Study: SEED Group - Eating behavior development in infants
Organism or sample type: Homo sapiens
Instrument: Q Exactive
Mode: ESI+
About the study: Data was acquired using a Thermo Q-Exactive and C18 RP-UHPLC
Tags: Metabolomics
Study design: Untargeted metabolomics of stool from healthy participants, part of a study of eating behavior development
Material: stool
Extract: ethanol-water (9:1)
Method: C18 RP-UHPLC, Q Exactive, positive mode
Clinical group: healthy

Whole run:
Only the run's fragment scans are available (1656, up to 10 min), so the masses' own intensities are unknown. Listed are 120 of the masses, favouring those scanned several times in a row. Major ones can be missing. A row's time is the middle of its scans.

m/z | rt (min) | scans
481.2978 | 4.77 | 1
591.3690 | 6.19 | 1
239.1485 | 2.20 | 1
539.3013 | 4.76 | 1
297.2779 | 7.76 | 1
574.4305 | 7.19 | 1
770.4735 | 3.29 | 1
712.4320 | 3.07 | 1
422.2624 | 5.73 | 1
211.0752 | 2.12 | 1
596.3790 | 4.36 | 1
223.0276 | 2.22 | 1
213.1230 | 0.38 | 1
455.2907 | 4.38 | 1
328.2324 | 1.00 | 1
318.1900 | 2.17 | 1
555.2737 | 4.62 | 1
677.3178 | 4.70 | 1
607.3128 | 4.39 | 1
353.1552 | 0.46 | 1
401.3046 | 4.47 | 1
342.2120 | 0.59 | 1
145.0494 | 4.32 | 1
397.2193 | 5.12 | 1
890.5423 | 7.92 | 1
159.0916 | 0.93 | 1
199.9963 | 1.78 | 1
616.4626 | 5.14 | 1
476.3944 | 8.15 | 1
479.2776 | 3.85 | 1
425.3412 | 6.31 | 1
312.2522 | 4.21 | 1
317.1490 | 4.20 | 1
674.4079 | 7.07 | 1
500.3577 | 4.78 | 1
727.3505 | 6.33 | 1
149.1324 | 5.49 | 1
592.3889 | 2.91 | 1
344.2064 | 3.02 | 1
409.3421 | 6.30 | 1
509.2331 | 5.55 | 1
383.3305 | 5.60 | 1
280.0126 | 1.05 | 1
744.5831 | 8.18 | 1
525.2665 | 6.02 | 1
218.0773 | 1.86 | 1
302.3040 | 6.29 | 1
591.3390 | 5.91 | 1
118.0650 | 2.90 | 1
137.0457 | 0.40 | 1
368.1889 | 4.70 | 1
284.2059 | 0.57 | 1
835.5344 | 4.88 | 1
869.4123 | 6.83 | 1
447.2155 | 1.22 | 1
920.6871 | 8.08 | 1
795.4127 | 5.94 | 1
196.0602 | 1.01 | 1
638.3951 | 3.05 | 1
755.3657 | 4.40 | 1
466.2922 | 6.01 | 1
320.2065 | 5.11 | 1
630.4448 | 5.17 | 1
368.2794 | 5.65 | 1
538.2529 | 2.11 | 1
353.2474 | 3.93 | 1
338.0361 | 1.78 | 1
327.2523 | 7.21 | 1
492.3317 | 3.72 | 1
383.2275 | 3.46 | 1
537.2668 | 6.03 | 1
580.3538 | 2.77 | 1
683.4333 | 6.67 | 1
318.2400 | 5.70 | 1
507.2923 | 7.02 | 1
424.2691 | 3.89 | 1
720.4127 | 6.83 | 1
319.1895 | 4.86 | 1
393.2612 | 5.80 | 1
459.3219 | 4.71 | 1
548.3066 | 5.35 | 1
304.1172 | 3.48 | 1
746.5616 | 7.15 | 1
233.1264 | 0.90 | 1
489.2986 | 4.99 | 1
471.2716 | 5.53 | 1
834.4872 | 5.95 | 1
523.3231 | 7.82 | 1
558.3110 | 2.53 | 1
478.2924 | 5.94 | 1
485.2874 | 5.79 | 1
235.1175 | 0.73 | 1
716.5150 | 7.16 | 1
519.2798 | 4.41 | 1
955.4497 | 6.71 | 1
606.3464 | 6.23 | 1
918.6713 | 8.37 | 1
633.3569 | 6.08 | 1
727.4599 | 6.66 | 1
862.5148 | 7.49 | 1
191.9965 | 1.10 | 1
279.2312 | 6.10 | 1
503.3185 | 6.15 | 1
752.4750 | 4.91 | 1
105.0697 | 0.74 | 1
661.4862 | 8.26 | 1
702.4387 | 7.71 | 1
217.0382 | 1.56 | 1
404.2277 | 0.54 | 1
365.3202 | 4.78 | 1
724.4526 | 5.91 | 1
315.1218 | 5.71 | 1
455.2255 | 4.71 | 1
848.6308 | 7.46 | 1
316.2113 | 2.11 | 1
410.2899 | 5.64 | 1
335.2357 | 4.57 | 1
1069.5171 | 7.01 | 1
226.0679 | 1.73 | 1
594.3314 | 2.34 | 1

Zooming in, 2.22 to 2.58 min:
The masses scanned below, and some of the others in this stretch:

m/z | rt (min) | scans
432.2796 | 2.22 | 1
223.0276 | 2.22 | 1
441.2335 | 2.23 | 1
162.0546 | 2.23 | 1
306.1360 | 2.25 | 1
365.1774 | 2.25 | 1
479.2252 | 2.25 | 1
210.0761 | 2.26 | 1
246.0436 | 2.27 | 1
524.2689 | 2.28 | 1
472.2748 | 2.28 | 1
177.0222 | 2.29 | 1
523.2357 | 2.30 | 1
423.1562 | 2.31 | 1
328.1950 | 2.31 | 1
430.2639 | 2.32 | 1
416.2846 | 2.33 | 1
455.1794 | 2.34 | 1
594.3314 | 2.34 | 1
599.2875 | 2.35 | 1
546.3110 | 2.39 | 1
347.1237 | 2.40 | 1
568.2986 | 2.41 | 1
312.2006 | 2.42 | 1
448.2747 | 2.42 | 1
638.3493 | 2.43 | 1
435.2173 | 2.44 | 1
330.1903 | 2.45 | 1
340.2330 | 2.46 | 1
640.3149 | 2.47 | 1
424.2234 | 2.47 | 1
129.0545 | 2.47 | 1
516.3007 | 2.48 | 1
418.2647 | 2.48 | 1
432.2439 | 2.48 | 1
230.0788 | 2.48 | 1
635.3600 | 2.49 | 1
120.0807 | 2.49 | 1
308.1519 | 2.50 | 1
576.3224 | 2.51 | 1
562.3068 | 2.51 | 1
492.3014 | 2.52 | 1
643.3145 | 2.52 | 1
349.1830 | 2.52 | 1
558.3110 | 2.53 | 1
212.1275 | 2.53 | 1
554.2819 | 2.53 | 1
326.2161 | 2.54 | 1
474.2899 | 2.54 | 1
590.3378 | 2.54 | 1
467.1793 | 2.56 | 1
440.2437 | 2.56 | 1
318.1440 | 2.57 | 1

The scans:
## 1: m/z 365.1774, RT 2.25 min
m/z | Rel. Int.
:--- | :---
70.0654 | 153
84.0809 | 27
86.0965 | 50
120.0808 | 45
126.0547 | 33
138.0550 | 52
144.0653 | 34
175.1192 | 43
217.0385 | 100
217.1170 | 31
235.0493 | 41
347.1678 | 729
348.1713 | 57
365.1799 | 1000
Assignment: Mass differences fit H2O to 347.1678. Small ions: 138.0550 C7H8NO2+, 120.0808 C8H10N+, 86.0965 C5H12N+, 70.0654 C4H8N+. Commonly read as 70.0654 (proline immonium), though other structures fit.

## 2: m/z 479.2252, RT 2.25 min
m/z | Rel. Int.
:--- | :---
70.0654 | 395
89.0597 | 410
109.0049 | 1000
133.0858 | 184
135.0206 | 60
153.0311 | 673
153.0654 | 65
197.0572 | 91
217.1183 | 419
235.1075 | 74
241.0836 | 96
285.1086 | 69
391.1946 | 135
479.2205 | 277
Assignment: Small ions: 89.0597 C4H9O2+, 70.0654 C4H8N+. Commonly read as 89.0597 (polyethylene glycol unit), 70.0654 (proline immonium), though other structures fit.

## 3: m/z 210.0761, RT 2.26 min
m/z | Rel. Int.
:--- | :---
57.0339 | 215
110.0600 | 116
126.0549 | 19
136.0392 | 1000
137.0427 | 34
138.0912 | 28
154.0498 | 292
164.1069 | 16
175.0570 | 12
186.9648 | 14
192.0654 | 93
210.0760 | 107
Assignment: Likely 2-hydroxy-5-(propanoylamino)benzoic acid, CCC(=O)Nc1ccc(O)c(C(=O)O)c1 (C10H11NO4, [M+H]+). Confidence 0.71.
Candidates for C10H11NO4 [M+H]+, with the chance of each: 2-hydroxy-5-(propanoylamino)benzoic acid, CCC(=O)Nc1ccc(O)c(C(=O)O)c1 (71%); 5-amino-2-hydroxy-3-propanoylbenzoic acid, CCC(=O)c1cc(N)cc(C(=O)O)c1O (5%); other (24%)
Assigned peaks: 57.0339 = C3H5O+; 110.0600 = C6H8NO+; 136.0392 = C7H6NO2+ loss of C3H6O2; 154.0498 = C7H8NO3+ (piece *Nc1ccc(O)c(C(=O)O)c1); 192.0654 = C10H10NO3+ loss of H2O; 210.0760 = C10H12NO4+ precursor

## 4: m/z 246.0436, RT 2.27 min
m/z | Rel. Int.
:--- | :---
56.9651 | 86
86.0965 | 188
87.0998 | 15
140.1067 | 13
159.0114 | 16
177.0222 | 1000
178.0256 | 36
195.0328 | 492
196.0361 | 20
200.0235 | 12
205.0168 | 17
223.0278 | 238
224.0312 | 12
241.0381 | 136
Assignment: Probably not a sample metabolite as such: calcium adduct ion, CaC11H12NO3+. Confidence 0.63.

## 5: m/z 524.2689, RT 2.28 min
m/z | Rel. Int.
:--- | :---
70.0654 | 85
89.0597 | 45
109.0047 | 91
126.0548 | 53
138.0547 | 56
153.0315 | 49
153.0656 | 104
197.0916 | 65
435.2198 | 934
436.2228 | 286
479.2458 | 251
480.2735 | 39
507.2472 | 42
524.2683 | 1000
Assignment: Best ion formula, uncertain: C21H43NNaO12+. This ion alone may not settle the call. Confidence 0.52.
Assigned peaks: 70.0654 = C4H8N+; 89.0597 = C4H9O2+; 126.0548 = C6H8NO2+; 138.0547 = C7H8NO2+; 435.2198 = C18H36NaO10+ loss of C3H7NO2; 479.2458 = C20H40NaO11+ loss of CH3NO; 524.2683 = C21H43NNaO12+ precursor

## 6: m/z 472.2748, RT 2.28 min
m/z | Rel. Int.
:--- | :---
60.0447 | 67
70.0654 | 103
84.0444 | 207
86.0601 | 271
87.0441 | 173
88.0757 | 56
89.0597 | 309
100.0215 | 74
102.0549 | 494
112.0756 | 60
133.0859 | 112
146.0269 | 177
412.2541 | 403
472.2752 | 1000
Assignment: Ion C21H38N5O7+, likely [M+H]+ of C21H37N5O7; structure open. This scan alone may not settle the call. Confidence 0.79.
Assigned peaks: 60.0447 = C2H6NO+; 70.0654 = C4H8N+; 84.0444 = C4H6NO+; 86.0601 = C4H8NO+; 87.0441 = C4H7O2+; 88.0757 = C4H10NO+; 89.0597 = C4H9O2+; 102.0549 = C4H8NO2+; 112.0756 = C6H10NO+; 412.2541 = C19H34N5O5+ loss of C2H4O2; 472.2752 = C21H38N5O7+ precursor

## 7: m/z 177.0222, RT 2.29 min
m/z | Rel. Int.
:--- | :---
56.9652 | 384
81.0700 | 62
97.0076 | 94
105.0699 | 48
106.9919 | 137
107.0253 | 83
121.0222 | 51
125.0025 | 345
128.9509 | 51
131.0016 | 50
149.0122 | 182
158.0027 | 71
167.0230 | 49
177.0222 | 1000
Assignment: Probably not a sample metabolite as such: calcium adduct ion, CaC8H9O2+. Confidence 0.59.

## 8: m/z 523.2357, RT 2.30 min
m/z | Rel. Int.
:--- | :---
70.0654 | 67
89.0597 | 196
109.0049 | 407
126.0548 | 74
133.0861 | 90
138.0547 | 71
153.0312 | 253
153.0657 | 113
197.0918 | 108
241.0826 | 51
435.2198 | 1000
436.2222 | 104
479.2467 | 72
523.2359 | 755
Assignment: Small ions: 153.0657 C7H9N2O2+, 138.0547 C7H8NO2+, 126.0548 C6H8NO2+, 89.0597 C4H9O2+, 70.0654 C4H8N+. Commonly read as 89.0597 (polyethylene glycol unit), though other structures fit.

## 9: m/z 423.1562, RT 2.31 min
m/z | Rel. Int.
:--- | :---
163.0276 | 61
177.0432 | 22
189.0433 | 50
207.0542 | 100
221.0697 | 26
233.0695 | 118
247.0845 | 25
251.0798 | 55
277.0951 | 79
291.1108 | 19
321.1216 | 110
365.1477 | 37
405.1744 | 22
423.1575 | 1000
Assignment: Likely metal adduct ion. Confidence 0.51.

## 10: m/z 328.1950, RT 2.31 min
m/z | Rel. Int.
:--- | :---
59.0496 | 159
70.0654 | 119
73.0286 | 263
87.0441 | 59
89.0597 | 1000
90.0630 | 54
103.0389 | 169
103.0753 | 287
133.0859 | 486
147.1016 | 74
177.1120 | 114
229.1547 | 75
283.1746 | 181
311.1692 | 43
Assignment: Likely O=COCCOCCOCCOCCOCCOCCO (C13H26O8, [M+NH4]+). Confidence 0.72.
Candidates for C13H26O8 [M+NH4]+, with the chance of each: O=COCCOCCOCCOCCOCCOCCO (72%); other (28%)
Assigned peaks: 59.0496 = C3H7O+; 73.0286 = C3H5O2+; 87.0441 = C4H7O2+; 89.0597 = C4H9O2+ (piece *CCOCCO); 103.0389 = C4H7O3+; 103.0753 = C5H11O2+; 147.1016 = C7H15O3+; 177.1120 = C8H17O4+ (piece *CCOCCOCCOCCO); 283.1746 = C12H27O7+ loss of CH3NO; 311.1692 = C13H27O8+ loss of NH3

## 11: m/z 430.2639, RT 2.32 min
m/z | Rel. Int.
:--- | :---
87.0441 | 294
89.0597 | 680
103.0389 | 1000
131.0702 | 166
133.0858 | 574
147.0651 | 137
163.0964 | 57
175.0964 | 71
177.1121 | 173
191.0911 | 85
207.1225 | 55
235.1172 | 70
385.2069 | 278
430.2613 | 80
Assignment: [M+NH4]+ of C18H36O10; best candidate, uncertain: CCOC(=O)COCCOCCOCCOCCOCCOCCOCCO. Confidence 0.68.
Candidates for C18H36O10 [M+NH4]+, with the chance of each: CCOC(=O)COCCOCCOCCOCCOCCOCCOCCO (68%); COC(=O)CCOCCOCCOCCOCCOCCOCCOCCO (5%); other (27%)
Assigned peaks: 87.0441 = C4H7O2+; 89.0597 = C4H9O2+; 103.0389 = C4H7O3+; 131.0702 = C6H11O3+; 147.0651 = C6H11O4+; 163.0964 = C7H15O4+; 175.0964 = C8H15O4+; 177.1121 = C8H17O4+; 191.0911 = C8H15O5+; 207.1225 = C9H19O5+; 235.1172 = C10H19O6+; 385.2069 = C16H33O10+ loss of C2H7N; 430.2613 = C18H40NO10+ precursor

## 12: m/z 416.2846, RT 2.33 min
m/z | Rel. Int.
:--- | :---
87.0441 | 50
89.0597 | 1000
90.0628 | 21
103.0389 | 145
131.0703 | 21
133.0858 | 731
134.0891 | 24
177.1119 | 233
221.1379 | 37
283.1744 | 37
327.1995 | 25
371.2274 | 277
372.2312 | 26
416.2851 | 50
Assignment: Ion C18H42NO9+, likely [M+NH4]+ of C18H38O9; structure open. Confidence 0.84.
Candidates for C18H38O9 [M+NH4]+, with the chance of each: 3,6,9,12,15,18,21,24-octaoxahexacosan-1-ol, CCOCCOCCOCCOCCOCCOCCOCCOCCO (41%); other (59%)
Assigned peaks: 87.0441 = C4H7O2+; 89.0597 = C4H9O2+; 103.0389 = C4H7O3+; 177.1119 = C8H17O4+; 371.2274 = C16H35O9+ loss of C2H7N; 416.2851 = C18H42NO9+ precursor

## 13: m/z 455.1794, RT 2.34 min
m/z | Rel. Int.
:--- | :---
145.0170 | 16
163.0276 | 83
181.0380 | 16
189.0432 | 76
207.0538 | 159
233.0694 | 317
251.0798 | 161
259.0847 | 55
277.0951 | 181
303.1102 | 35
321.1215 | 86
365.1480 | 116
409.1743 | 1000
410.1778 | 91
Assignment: Likely metal adduct ion. Confidence 0.56.

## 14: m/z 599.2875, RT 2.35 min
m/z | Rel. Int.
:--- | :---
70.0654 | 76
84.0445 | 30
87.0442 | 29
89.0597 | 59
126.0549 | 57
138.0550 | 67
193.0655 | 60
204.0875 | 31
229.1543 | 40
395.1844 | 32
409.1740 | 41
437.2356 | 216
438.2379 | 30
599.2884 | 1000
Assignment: Mass differences fit C6H10O5 to 437.2356. Small ions: 138.0550 C7H8NO2+, 126.0549 C6H8NO2+, 89.0597 C4H9O2+, 87.0442 C4H7O2+, 84.0445 C4H6NO+, 70.0654 C4H8N+. Commonly read as 89.0597 (polyethylene glycol unit), 70.0654 (proline immonium), though other structures fit.

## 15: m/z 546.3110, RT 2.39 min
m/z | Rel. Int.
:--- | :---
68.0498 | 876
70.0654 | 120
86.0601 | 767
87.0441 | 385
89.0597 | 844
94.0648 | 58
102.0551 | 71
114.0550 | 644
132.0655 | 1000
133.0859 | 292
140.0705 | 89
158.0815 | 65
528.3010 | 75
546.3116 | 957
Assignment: Formula candidates: C23H48NO13+ 0.50; C27H50NO6P2+ 0.33; C27H48NO8S+ 0.11. The first would be C23H47NO13 as [M+H]+. If C23H48NO13+: fragments: 528.3010 C23H46NO12+, 158.0815 C7H12NO3+, 140.0705 C7H10NO2+, 132.0655 C5H10NO3+, 114.0550 C5H8NO2+, 102.0551 C4H8NO2+, 94.0648 C6H8N+, 89.0597 C4H9O2+, 87.0441 C4H7O2+, 86.0601 C4H8NO+, 70.0654 C4H8N+, 68.0498 C4H6N+.

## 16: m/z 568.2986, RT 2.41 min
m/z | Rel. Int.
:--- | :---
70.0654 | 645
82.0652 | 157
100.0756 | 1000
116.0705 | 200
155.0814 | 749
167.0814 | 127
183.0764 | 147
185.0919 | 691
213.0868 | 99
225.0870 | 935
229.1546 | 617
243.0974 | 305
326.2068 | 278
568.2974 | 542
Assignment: Small ions: 167.0814 C8H11N2O2+, 155.0814 C7H11N2O2+, 116.0705 C5H10NO2+, 100.0756 C5H10NO+, 82.0652 C5H8N+, 70.0654 C4H8N+. Commonly read as 70.0654 (proline immonium), though other structures fit.

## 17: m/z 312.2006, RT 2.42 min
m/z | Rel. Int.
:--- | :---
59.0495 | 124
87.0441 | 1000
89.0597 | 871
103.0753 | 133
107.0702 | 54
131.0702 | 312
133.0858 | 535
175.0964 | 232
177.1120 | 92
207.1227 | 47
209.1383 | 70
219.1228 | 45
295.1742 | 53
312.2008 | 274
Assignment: Ion C13H30NO7+, likely [M+NH4]+ of C13H26O7; structure open. Confidence 0.80.
Candidates for C13H26O7 [M+NH4]+, with the chance of each: COCCOCCOCCOCCOCCC(=O)OC (29%); OCCOCCOCCOCCOCCOCC1CO1 (4%); COCCOCCOCCOCCOCCOCC=O (4%); other (63%)
Assigned peaks: 59.0495 = C3H7O+; 87.0441 = C4H7O2+; 89.0597 = C4H9O2+; 103.0753 = C5H11O2+; 107.0702 = C4H11O3+; 131.0702 = C6H11O3+; 177.1120 = C8H17O4+; 207.1227 = C9H19O5+; 209.1383 = C9H21O5+; 219.1228 = C10H19O5+; 295.1742 = C13H27O7+ loss of NH3; 312.2008 = C13H30NO7+ precursor

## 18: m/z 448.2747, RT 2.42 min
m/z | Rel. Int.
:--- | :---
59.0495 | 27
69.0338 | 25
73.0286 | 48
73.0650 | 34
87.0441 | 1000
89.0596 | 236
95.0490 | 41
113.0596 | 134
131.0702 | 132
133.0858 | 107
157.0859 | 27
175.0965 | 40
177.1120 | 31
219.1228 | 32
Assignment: Best ion formula, uncertain: C18H42NO11+. Confidence 0.66.
Assigned peaks: 73.0286 = C3H5O2+; 87.0441 = C4H7O2+; 89.0596 = C4H9O2+; 95.0490 = C6H7O+; 113.0596 = C6H9O2+; 131.0702 = C6H11O3+

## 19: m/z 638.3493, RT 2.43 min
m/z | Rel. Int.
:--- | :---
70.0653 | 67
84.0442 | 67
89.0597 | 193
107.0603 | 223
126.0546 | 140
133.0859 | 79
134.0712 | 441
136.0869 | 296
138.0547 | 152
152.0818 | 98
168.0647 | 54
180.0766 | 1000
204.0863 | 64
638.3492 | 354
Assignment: Small ions: 152.0818 C7H10N3O+, 138.0547 C7H8NO2+, 136.0869 C7H10N3+, 134.0712 C7H8N3+, 107.0603 C6H7N2+, 89.0597 C4H9O2+, 84.0442 C4H6NO+, 70.0653 C4H8N+. Commonly read as 89.0597 (polyethylene glycol unit), though other structures fit.

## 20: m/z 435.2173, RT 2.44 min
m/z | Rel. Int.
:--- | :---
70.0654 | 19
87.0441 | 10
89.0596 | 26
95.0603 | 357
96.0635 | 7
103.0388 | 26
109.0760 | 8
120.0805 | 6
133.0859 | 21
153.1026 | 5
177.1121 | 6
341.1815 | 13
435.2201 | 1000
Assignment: Small ions: 103.0388 C4H7O3+, 95.0603 C5H7N2+, 89.0596 C4H9O2+, 70.0654 C4H8N+.

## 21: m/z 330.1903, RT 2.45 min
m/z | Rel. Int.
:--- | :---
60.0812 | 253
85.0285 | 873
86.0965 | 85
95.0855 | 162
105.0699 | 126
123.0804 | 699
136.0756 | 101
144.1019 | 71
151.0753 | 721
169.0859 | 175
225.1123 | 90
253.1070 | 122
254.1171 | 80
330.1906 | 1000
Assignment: [M+H]+ of CAR 9:2;O2, C16H27NO6 (rule-based lipid annotation). The places of the oxygens and of any double bond are not determined.
Assigned peaks: 60.0812 = C3H10N+; 85.0285 = C4H5O2+; 86.0965 = C5H12N+; 95.0855 = C7H11+; 105.0699 = C8H9+; 123.0804 = C8H11O+; 136.0756 = C8H10NO+; 144.1019 = C7H14NO2+; 151.0753 = C9H11O2+; 169.0859 = C9H13O3+; 225.1123 = C12H17O4+; 253.1070 = C13H17O5+; 330.1906 = C16H28NO6+ precursor

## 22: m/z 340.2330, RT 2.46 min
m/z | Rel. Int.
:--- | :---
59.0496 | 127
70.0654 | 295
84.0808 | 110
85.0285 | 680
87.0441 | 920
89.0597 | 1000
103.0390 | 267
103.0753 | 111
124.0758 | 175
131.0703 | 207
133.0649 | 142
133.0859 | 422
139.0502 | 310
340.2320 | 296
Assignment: Best ion formula, uncertain: C15H34NO7+. This ion alone may not settle the call. Confidence 0.76.
Assigned peaks: 59.0496 = C3H7O+; 70.0654 = C4H8N+; 84.0808 = C5H10N+; 85.0285 = C4H5O2+; 87.0441 = C4H7O2+; 89.0597 = C4H9O2+; 103.0390 = C4H7O3+; 103.0753 = C5H11O2+; 124.0758 = C7H10NO+; 131.0703 = C6H11O3+; 133.0649 = C9H9O+; 340.2320 = C15H34NO7+ precursor

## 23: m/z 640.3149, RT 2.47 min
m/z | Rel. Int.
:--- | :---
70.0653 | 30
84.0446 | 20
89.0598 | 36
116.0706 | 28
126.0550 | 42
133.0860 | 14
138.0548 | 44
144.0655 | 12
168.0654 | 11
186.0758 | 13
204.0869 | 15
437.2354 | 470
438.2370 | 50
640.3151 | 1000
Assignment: Ion C26H51NNaO15+, likely [M+Na]+ of C26H51NO15; structure open. This ion alone may not settle the call. Confidence 0.83.
Assigned peaks: 70.0653 = C4H8N+; 84.0446 = C4H6NO+; 89.0598 = C4H9O2+; 116.0706 = C5H10NO2+; 126.0550 = C6H8NO2+; 138.0548 = C7H8NO2+; 437.2354 = C18H38NaO10+; 640.3151 = C26H51NNaO15+ precursor

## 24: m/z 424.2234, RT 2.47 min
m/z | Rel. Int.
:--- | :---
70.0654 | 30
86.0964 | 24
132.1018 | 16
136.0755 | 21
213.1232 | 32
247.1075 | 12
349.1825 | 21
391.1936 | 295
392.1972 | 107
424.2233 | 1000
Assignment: Small ions: 136.0755 C8H10NO+, 132.1018 C6H14NO2+, 86.0964 C5H12N+, 70.0654 C4H8N+.

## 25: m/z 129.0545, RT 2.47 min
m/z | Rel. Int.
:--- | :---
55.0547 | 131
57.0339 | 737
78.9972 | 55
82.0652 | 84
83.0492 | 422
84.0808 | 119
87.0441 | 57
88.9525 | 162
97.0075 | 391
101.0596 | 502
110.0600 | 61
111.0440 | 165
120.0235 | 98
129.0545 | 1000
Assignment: Mass differences fit H2O to 111.0440, CO to 101.0596, CH2O2 to 83.0492, C2H2O3 to 55.0547. Small ions: 111.0440 C6H7O2+, 101.0596 C5H9O2+, 87.0441 C4H7O2+, 83.0492 C5H7O+, 57.0339 C3H5O+, 55.0547 C4H7+.

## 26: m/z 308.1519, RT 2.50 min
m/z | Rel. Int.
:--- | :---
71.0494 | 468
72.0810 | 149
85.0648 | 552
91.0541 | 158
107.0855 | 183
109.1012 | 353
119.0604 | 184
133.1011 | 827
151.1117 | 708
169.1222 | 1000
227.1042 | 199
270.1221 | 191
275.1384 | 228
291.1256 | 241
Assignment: Ion C13H26NO5S+, likely [M+H]+ of C13H25NO5S; structure open. Confidence 0.93.
Assigned peaks: 71.0494 = C4H7O+; 72.0810 = C4H10N+; 85.0648 = C5H9O+; 91.0541 = C7H7+; 107.0855 = C8H11+; 109.1012 = C8H13+; 151.1117 = C10H15O+; 169.1222 = C10H17O2+; 291.1256 = C13H23O5S+ loss of NH3

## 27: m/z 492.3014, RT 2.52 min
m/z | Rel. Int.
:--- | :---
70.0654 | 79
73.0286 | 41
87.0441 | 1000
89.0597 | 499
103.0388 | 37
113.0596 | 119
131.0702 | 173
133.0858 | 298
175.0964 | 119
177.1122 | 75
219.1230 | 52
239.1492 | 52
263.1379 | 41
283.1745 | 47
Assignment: Tentatively OCCOCCOCCOCCOCCOOCCOCCOCCOCCOCCO or a related isomer (C20H42O12, [M+NH4]+). Confidence 0.52.
Candidates for C20H42O12 [M+NH4]+, with the chance of each: OCCOCCOCCOCCOCCOOCCOCCOCCOCCOCCO (19%); other (81%)
Assigned peaks: 73.0286 = C3H5O2+; 87.0441 = C4H7O2+; 89.0597 = C4H9O2+; 113.0596 = C6H9O2+; 131.0702 = C6H11O3+; 175.0964 = C8H15O4+; 177.1122 = C8H17O4+; 219.1230 = C10H19O5+; 239.1492 = C10H23O6+; 283.1745 = C12H27O7+

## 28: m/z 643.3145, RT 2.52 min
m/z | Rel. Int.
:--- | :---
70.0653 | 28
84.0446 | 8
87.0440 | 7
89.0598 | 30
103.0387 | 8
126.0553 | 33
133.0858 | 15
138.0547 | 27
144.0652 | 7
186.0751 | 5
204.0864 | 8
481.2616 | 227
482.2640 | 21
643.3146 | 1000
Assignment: Mass differences fit C6H10O5 to 481.2616. Small ions: 138.0547 C7H8NO2+, 126.0553 C6H8NO2+, 89.0598 C4H9O2+, 70.0653 C4H8N+.

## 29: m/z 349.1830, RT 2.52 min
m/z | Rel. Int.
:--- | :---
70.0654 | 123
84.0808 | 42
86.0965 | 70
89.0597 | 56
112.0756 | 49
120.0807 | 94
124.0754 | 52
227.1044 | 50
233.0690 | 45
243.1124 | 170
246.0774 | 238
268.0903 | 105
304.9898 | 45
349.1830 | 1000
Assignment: Small ions: 124.0754 C7H10NO+, 120.0807 C8H10N+, 112.0756 C6H10NO+, 89.0597 C4H9O2+, 86.0965 C5H12N+, 84.0808 C5H10N+, 70.0654 C4H8N+. Commonly read as 120.0807 (phenylalanine immonium), 89.0597 (polyethylene glycol unit), 86.0965 (leucine or isoleucine immonium), though other structures fit.

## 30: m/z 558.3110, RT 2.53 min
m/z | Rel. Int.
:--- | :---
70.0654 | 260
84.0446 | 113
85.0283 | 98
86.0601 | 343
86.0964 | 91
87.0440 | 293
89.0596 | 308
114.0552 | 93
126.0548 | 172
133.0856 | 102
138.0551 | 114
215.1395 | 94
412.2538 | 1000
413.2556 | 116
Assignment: Mass differences fit C6H10O4 to 412.2538. Small ions: 138.0551 C7H8NO2+, 126.0548 C6H8NO2+, 114.0552 C5H8NO2+, 89.0596 C4H9O2+, 87.0440 C4H7O2+, 86.0964 C5H12N+, 86.0601 C4H8NO+, 85.0283 C4H5O2+, 84.0446 C4H6NO+, 70.0654 C4H8N+. Commonly read as 89.0596 (polyethylene glycol unit), 70.0654 (proline immonium), though other structures fit.

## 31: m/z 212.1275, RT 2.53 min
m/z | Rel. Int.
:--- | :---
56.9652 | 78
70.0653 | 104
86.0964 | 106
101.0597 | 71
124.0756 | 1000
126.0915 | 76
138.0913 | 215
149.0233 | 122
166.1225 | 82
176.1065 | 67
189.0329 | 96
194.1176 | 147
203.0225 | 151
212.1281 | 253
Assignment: The ion is C11H18NO3+. This scan alone may not settle the call. Confidence 0.98.
Assigned peaks: 70.0653 = C4H8N+; 86.0964 = C5H12N+; 101.0597 = C5H9O2+; 124.0756 = C7H10NO+ loss of C4H8O2; 126.0915 = C7H12NO+ loss of C4H6O2; 138.0913 = C8H12NO+ loss of C3H6O2; 166.1225 = C10H16NO+ loss of CH2O2; 176.1065 = C11H14NO+ loss of 2 H2O; 194.1176 = C11H16NO2+ loss of H2O; 212.1281 = C11H18NO3+ precursor

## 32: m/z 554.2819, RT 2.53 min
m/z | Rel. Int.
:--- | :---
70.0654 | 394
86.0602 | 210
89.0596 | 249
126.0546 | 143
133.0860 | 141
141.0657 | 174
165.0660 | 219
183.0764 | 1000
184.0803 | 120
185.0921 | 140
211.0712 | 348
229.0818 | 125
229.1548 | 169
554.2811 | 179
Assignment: Formula candidates: C25H40N5O9+ 0.09. Small ions: 141.0657 C6H9N2O2+, 89.0596 C4H9O2+, 86.0602 C4H8NO+, 70.0654 C4H8N+. Commonly read as 89.0596 (polyethylene glycol unit), 70.0654 (proline immonium), though other structures fit.

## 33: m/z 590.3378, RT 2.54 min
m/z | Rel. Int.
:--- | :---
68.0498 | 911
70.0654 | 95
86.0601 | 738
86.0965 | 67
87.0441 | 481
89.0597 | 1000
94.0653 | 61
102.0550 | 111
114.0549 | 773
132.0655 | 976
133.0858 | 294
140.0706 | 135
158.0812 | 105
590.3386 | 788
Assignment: Best ion formula, uncertain: C25H52NO14+. This ion alone may not settle the call. Confidence 0.60.
Assigned peaks: 68.0498 = C4H6N+; 70.0654 = C4H8N+; 86.0601 = C4H8NO+; 86.0965 = C5H12N+; 87.0441 = C4H7O2+; 89.0597 = C4H9O2+; 94.0653 = C6H8N+; 102.0550 = C4H8NO2+; 114.0549 = C5H8NO2+; 132.0655 = C5H10NO3+; 140.0706 = C7H10NO2+; 158.0812 = C7H12NO3+; 590.3386 = C25H52NO14+ precursor

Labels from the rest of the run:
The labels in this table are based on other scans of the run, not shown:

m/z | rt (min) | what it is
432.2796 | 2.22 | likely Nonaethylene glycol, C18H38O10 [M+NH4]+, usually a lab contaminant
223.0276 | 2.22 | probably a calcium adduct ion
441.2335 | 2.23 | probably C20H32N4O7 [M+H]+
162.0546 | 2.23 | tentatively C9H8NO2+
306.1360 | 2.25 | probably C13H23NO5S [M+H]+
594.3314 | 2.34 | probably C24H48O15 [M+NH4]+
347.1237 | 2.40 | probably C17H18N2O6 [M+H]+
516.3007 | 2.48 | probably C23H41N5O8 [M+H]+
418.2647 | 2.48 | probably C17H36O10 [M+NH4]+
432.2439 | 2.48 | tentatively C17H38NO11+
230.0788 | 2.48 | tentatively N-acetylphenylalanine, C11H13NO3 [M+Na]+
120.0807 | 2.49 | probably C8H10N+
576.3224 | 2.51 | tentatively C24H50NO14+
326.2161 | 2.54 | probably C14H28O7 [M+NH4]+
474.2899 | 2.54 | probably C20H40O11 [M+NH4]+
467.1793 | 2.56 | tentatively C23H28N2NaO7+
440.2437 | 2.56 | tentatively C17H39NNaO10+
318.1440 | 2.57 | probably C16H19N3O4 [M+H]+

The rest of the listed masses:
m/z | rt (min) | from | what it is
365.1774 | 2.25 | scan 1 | no label
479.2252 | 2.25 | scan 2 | no label
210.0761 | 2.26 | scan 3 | likely 2-hydroxy-5-(propanoylamino)benzoic acid, C10H11NO4 [M+H]+
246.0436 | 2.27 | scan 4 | probably a calcium adduct ion
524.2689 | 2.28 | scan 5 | tentatively C21H43NNaO12+
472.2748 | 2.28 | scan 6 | probably C21H37N5O7 [M+H]+
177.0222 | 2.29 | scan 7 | probably a calcium adduct ion
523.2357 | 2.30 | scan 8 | no label
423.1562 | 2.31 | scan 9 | probably a metal adduct ion
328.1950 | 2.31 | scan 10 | likely O=COCCOCCOCCOCCOCCOCCO, C13H26O8 [M+NH4]+, usually a lab contaminant
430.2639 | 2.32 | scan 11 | tentatively CCOC(=O)COCCOCCOCCOCCOCCOCCOCCO, C18H36O10 [M+NH4]+, usually a lab contaminant
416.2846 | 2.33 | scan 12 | probably C18H38O9 [M+NH4]+
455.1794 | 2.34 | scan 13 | probably a metal adduct ion
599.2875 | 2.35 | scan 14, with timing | probably [M+Na]+ of the molecule that gives 594.3314 (C24H48O15)
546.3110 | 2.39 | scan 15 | no label
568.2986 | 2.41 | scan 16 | no label
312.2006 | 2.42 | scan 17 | probably C13H26O7 [M+NH4]+
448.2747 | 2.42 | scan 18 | tentatively C18H42NO11+, in a PEG-type series, so probably a contaminant
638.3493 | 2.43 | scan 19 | no label
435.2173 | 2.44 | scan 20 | no label
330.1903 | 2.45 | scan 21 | CAR 9:2;O2, C16H27NO6 [M+H]+
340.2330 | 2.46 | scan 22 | tentatively C15H34NO7+
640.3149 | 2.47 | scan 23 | probably C26H51NO15 [M+Na]+
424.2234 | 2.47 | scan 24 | no label
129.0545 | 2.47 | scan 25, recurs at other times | no label (perhaps background, or a peak's tail)
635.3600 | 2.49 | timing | probably [M+NH4]+ of the molecule that gives 640.3149 (C26H51NO15)
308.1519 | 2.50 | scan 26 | probably C13H25NO5S [M+H]+
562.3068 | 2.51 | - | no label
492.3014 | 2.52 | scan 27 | tentatively OCCOCCOCCOCCOCCOOCCOCCOCCOCCOCCO or an isomer, C20H42O12 [M+NH4]+, usually a lab contaminant
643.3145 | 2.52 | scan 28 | no label
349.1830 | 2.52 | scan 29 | no label
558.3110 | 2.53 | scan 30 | no label
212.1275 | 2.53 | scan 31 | probably C11H18NO3+
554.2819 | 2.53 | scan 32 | no label
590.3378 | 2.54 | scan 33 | tentatively C25H52NO14+

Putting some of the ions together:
- At 2.34 min, 2 masses probably come from one molecule, C24H48O15: 594.3314 [M+NH4]+ and 599.2875 [M+Na]+.
- At 2.47 min, 2 masses probably come from one molecule, C26H51NO15: 640.3149 [M+Na]+ and 635.3600 [M+NH4]+.